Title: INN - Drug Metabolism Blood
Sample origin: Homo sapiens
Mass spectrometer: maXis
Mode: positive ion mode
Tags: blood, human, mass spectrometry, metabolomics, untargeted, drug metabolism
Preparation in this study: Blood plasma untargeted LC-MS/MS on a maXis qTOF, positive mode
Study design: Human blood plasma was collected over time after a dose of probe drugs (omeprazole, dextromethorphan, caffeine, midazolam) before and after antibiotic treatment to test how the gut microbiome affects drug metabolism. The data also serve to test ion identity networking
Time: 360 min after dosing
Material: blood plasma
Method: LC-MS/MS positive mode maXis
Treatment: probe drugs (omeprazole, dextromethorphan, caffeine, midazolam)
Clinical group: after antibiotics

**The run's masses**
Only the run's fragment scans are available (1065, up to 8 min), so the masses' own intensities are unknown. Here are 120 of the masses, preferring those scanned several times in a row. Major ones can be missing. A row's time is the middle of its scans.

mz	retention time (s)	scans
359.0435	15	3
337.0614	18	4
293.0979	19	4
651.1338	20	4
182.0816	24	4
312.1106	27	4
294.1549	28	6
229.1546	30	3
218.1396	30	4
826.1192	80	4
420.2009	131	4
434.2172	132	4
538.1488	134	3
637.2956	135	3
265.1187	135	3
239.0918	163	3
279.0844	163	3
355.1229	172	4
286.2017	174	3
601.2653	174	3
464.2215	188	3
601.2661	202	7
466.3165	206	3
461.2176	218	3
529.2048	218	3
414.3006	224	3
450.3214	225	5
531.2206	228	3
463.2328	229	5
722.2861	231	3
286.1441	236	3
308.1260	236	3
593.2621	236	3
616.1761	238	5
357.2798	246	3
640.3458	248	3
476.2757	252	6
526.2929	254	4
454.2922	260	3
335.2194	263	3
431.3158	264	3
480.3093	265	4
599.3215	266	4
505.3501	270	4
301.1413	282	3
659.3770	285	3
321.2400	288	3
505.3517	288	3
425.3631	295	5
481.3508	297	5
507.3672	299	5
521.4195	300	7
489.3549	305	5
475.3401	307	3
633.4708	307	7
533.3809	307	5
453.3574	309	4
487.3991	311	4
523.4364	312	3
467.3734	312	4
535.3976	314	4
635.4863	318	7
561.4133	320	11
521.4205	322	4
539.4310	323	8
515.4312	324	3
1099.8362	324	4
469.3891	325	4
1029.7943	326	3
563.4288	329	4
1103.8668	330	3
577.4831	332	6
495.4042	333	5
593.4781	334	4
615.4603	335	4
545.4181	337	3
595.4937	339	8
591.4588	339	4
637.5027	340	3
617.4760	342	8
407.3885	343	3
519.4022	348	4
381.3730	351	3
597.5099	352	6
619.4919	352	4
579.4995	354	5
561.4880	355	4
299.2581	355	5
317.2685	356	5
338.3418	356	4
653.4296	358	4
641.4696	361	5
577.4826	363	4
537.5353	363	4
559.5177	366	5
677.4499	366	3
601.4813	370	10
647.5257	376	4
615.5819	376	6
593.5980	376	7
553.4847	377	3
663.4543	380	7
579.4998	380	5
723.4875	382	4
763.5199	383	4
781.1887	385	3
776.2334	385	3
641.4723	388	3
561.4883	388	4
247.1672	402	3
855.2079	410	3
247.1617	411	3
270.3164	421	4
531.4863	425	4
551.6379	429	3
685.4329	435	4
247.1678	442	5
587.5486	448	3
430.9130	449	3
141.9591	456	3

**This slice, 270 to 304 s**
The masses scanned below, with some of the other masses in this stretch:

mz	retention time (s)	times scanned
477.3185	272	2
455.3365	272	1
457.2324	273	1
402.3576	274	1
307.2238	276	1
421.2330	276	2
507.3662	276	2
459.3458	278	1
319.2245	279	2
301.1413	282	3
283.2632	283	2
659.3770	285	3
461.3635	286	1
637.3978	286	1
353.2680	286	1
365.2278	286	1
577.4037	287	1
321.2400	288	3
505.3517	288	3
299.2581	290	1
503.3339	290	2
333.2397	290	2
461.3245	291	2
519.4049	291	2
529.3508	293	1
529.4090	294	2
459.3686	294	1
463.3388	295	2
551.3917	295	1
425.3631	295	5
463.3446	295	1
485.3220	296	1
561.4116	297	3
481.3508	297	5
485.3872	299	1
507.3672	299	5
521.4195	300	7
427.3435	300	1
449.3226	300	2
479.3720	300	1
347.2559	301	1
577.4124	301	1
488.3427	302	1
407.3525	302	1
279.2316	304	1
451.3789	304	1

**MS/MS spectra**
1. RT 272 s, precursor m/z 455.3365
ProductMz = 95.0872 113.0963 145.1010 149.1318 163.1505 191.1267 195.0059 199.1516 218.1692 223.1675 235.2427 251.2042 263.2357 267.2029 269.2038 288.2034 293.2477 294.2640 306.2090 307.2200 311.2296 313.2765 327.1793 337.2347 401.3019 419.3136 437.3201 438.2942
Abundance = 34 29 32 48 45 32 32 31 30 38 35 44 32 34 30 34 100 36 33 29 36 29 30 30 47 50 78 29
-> Mass differences fit 2 H2O to 419.3136, 3 H2O to 401.3019. Fragments with one fitting formula: 95.0872 C7H11+. No confident formula. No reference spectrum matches.

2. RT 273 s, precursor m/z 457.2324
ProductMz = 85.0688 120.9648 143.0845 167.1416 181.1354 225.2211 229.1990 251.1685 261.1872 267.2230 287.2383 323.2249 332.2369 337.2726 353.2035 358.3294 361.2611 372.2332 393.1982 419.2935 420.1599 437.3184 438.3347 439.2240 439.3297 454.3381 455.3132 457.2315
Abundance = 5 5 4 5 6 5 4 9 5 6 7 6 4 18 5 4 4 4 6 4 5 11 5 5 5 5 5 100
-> Ion formula probably C21H39NaO7P+. This ion alone may not settle the call.

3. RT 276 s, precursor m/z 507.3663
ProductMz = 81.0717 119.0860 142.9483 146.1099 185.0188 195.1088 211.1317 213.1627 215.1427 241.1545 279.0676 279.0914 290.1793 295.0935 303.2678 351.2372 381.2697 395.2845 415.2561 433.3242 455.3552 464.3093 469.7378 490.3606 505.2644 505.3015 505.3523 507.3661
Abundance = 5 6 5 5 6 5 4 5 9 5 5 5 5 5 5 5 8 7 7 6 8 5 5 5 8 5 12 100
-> Ion formula probably C30H51O6+. This scan alone may not settle the call.

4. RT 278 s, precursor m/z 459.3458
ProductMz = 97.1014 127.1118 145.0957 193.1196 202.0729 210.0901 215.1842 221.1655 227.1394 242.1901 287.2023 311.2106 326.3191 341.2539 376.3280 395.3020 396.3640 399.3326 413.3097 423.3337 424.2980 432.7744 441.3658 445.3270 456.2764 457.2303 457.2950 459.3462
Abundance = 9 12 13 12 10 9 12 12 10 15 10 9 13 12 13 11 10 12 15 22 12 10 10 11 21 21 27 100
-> Fragments with one fitting formula: 145.0957 C6H13N2O2+, 97.1014 C7H13+. No confident formula. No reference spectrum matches.

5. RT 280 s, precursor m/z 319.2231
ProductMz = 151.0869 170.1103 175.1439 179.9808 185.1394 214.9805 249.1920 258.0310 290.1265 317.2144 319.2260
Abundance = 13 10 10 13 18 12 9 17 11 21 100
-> Ion formula probably C20H31O3+. This scan alone may not settle the call.

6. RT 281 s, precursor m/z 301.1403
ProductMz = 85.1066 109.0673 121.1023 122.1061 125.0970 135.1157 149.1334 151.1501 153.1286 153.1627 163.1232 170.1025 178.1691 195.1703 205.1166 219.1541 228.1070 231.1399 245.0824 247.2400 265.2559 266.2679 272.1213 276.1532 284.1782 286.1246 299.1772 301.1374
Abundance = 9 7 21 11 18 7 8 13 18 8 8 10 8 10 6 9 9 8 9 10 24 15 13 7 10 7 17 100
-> Ion formula probably C16H22NaO4+. This scan alone may not settle the call.

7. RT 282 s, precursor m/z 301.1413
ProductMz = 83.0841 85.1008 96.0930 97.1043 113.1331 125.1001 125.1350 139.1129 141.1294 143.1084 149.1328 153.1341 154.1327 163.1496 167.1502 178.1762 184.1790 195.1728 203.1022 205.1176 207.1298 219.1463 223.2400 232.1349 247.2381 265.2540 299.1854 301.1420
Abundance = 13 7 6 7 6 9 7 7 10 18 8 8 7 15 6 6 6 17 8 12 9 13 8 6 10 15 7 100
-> Ion formula probably C16H22NaO4+. This scan alone may not settle the call.

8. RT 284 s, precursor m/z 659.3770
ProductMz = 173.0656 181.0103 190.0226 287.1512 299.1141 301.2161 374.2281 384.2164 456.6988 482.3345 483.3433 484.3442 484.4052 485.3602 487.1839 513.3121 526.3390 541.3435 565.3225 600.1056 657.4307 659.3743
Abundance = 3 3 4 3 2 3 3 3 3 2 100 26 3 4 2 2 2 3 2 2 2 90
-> Ion formula probably C35H56NaO10+. This scan alone may not settle the call.
Peak formulas, by exact mass:
483.3433 = C29H48NaO4+
659.3743 = precursor

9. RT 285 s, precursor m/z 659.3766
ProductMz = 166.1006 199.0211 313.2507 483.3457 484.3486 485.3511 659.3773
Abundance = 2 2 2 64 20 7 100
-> Ion C35H56NaO10+, likely [M+Na]+ of C35H56O10; structure open.
Peak formulas, by exact mass:
483.3457 = C29H48NaO4+
659.3773 = precursor

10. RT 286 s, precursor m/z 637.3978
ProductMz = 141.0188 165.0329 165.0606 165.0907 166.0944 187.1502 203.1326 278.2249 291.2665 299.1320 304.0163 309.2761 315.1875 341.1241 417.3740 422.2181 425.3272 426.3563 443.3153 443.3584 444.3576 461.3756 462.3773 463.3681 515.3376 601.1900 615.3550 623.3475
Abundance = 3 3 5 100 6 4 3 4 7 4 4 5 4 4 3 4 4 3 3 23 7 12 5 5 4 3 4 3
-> Elutes with scan 9, and together they fit one molecule, C35H56O10, as [M+Na]+ there and [M+H]+ here. So this ion is probably C35H57O10+.
Peak formulas, by exact mass:
165.0907 = C10H13O2+
291.2665 = C20H35O+
309.2761 = C20H37O2+
425.3272 = C25H45O5+
461.3756 = C33H49O+
463.3681 = C25H51O7+

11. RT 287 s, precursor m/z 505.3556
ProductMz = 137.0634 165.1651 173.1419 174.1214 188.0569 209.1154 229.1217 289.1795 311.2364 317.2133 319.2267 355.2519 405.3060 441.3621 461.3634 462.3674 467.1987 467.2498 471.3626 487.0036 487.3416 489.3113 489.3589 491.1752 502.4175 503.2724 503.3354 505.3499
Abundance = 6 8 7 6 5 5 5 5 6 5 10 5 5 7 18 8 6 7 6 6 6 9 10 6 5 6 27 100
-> Ion formula probably C28H50NaO6+. This scan alone may not settle the call.

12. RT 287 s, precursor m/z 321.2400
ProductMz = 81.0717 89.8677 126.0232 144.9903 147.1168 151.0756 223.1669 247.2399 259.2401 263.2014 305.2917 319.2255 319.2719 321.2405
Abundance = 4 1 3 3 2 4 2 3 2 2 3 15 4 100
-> Ion formula C20H33O3+; adduct and structure open. This scan alone may not settle the call.

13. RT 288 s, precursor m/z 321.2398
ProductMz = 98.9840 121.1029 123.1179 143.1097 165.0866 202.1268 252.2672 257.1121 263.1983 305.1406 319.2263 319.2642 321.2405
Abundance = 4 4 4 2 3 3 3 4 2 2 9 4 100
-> Ion formula C20H33O3+; adduct and structure open. This scan alone may not settle the call.

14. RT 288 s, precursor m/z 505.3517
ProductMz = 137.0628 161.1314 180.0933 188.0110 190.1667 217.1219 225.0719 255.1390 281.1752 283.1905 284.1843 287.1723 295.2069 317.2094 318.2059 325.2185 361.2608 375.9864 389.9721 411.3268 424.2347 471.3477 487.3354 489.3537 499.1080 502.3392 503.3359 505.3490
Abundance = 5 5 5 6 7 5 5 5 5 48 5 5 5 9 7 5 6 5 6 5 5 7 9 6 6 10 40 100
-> Ion formula probably C28H50NaO6+. This scan alone may not settle the call.

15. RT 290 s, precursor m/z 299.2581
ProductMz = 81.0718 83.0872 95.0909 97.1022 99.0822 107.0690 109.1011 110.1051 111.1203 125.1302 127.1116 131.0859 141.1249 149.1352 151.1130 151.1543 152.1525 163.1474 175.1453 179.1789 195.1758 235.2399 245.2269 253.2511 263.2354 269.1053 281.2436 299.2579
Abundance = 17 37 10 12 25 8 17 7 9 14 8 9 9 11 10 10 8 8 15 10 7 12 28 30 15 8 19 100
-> Ion formula C18H35O3+; adduct and structure open.
Candidates for C18H34O3 [M+H]+, with the chance of each:
FA 18:1+1O, CCCCCCCCC1OC1CCCCCCCC(=O)O (0.26)
10-Oxooctadecanoic acid, CCCCCCCCC(=O)CCCCCCCCC(=O)O (0.04)
something else (0.70)
Peak formulas, by exact mass:
83.0872 = C6H11+
97.1022 = C7H13+
99.0822 = C6H11O+
107.0690 = C4H11O3+
109.1011 = C8H13+
127.1116 = C8H15O+
131.0859 = C10H11+
151.1130 = C10H15O+
163.1474 = C12H19+
179.1789 = C13H23+
195.1758 = C13H23O+
235.2399 = C17H31+ loss of CH2O2 + H2O
245.2269 = C18H29+ loss of 3 H2O
253.2511 = C17H33O+ loss of CH2O2
263.2354 = C18H31O+ loss of 2 H2O
299.2579 = precursor

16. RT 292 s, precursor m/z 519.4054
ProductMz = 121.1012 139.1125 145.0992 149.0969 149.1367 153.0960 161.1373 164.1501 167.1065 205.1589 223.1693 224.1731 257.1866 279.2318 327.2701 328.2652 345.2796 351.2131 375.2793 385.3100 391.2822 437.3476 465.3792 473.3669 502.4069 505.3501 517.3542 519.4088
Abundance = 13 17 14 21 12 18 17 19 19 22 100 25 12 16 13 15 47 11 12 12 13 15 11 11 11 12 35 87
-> Ion formula probably C32H55O5+.
Peak formulas, by exact mass:
121.1012 = C9H13+
139.1125 = C9H15O+
149.0969 = C10H13O+
167.1065 = C10H15O2+
205.1589 = C14H21O+
223.1693 = C14H23O2+
279.2318 = C18H31O2+
327.2701 = C23H35O+
345.2796 = C23H37O2+
351.2131 = C20H31O5+
385.3100 = C26H41O2+
391.2822 = C24H39O4+
473.3669 = C30H49O4+ loss of C2H6O
519.4088 = precursor

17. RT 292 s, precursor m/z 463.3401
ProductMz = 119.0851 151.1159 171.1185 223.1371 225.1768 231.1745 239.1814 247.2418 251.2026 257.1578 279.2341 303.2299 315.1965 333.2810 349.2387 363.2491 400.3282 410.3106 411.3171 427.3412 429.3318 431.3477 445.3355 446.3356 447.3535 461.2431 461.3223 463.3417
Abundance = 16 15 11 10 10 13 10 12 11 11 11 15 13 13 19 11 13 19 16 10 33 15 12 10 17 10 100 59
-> Ion formula probably C28H47O5+. This scan alone may not settle the call.

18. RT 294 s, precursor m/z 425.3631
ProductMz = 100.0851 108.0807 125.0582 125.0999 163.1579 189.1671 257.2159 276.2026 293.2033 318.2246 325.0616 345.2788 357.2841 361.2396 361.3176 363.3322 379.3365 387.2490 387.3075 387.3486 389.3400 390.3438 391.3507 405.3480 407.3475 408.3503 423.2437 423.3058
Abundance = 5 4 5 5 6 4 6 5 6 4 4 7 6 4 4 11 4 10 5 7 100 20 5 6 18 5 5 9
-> Ion formula C26H49O4+; adduct and structure open. This scan alone may not settle the call.
Peak formulas, by exact mass:
125.0582 = C7H9O2+
345.2788 = C23H37O2+
387.3486 = C23H47O4+ loss of C3H2
389.3400 = C26H45O2+ loss of 2 H2O
407.3475 = C26H47O3+ loss of H2O

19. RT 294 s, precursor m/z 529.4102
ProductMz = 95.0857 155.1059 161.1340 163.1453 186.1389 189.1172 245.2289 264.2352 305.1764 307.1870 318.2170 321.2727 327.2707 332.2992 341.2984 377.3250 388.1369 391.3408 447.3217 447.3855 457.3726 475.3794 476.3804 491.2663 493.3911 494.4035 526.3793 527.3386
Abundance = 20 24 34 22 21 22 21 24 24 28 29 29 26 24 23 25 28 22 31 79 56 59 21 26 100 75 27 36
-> Ion formula probably C30H57O7+.

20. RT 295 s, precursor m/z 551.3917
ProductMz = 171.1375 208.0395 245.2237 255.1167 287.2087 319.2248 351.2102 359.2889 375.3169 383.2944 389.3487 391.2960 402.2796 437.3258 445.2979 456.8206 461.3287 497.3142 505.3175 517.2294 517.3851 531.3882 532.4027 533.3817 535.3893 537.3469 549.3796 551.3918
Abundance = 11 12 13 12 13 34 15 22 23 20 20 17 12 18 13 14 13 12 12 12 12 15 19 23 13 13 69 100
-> Mass differences fit H2O to 533.3817, HF to 531.3882. No confident formula. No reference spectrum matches.

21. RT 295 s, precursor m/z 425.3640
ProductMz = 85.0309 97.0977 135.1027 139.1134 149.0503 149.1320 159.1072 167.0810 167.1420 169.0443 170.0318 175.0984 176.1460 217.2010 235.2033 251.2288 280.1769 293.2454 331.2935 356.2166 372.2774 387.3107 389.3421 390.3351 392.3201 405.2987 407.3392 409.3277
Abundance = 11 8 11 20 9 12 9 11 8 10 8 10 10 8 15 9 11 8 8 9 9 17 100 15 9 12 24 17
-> Ion formula probably C26H49O4+. Class: Fatty Acyls.
Peak formulas, by exact mass:
135.1027 = C6H15O3+
139.1134 = C9H15O+
149.1320 = C11H17+
167.1420 = C11H19O+
175.0984 = C8H15O4+
235.2033 = C16H27O+
293.2454 = C19H33O2+
389.3421 = C26H45O2+ loss of 2 H2O
409.3277 = C25H45O4+ loss of CH4

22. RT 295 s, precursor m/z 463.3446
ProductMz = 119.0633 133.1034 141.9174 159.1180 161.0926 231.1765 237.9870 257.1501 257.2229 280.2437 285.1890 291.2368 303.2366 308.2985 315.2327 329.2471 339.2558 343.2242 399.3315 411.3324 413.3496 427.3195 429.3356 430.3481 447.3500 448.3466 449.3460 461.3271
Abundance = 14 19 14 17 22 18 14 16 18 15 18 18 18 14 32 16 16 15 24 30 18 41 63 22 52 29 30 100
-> Ion formula probably C28H47O5+. This scan alone may not settle the call.

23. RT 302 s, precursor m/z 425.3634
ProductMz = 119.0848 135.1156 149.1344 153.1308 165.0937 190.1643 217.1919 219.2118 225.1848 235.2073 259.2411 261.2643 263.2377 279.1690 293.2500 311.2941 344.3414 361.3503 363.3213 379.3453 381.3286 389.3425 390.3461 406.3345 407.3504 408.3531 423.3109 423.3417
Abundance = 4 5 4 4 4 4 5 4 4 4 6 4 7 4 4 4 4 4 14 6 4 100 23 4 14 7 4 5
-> Ion formula probably C26H49O4+.
Peak formulas, by exact mass:
135.1156 = C10H15+
235.2073 = C16H27O+
263.2377 = C18H31O+
361.3503 = C25H45O+ loss of CH2O2 + H2O
389.3425 = C26H45O2+ loss of 2 H2O
407.3504 = C26H47O3+ loss of H2O

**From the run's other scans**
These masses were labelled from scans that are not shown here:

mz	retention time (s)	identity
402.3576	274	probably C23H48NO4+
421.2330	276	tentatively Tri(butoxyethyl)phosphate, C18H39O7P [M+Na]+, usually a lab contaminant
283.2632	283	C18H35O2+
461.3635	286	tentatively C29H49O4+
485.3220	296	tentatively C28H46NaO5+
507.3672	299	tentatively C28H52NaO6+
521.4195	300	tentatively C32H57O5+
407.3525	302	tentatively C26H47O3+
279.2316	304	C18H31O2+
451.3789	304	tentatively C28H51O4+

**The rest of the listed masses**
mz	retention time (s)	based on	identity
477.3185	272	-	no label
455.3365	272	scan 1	no label
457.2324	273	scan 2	tentatively C21H39NaO7P+
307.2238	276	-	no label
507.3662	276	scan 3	tentatively C30H51O6+
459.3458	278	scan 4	no label
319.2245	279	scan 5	tentatively C20H31O3+
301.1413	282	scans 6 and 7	tentatively C16H22NaO4+
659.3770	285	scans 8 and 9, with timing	probably [M+Na]+ of the molecule that gives 637.3978 (C35H56O10)
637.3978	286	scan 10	probably C35H56O10 [M+H]+
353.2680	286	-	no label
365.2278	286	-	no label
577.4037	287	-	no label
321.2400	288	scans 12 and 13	probably C20H33O3+
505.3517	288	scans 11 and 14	tentatively C28H50NaO6+
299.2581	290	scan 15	C18H35O3+
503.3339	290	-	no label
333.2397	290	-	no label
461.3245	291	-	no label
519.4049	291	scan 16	tentatively C32H55O5+
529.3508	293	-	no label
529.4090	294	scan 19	tentatively C30H57O7+
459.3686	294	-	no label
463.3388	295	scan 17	tentatively C28H47O5+
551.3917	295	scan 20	no label
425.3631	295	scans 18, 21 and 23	probably C26H49O4+
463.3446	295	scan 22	tentatively C28H47O5+
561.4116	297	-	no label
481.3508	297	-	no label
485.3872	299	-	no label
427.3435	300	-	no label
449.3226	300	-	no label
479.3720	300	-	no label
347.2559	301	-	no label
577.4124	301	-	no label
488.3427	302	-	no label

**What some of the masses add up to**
- At 286 s, 2 masses probably come from one molecule, C35H56O10: 637.3978 [M+H]+ and 659.3770 [M+Na]+.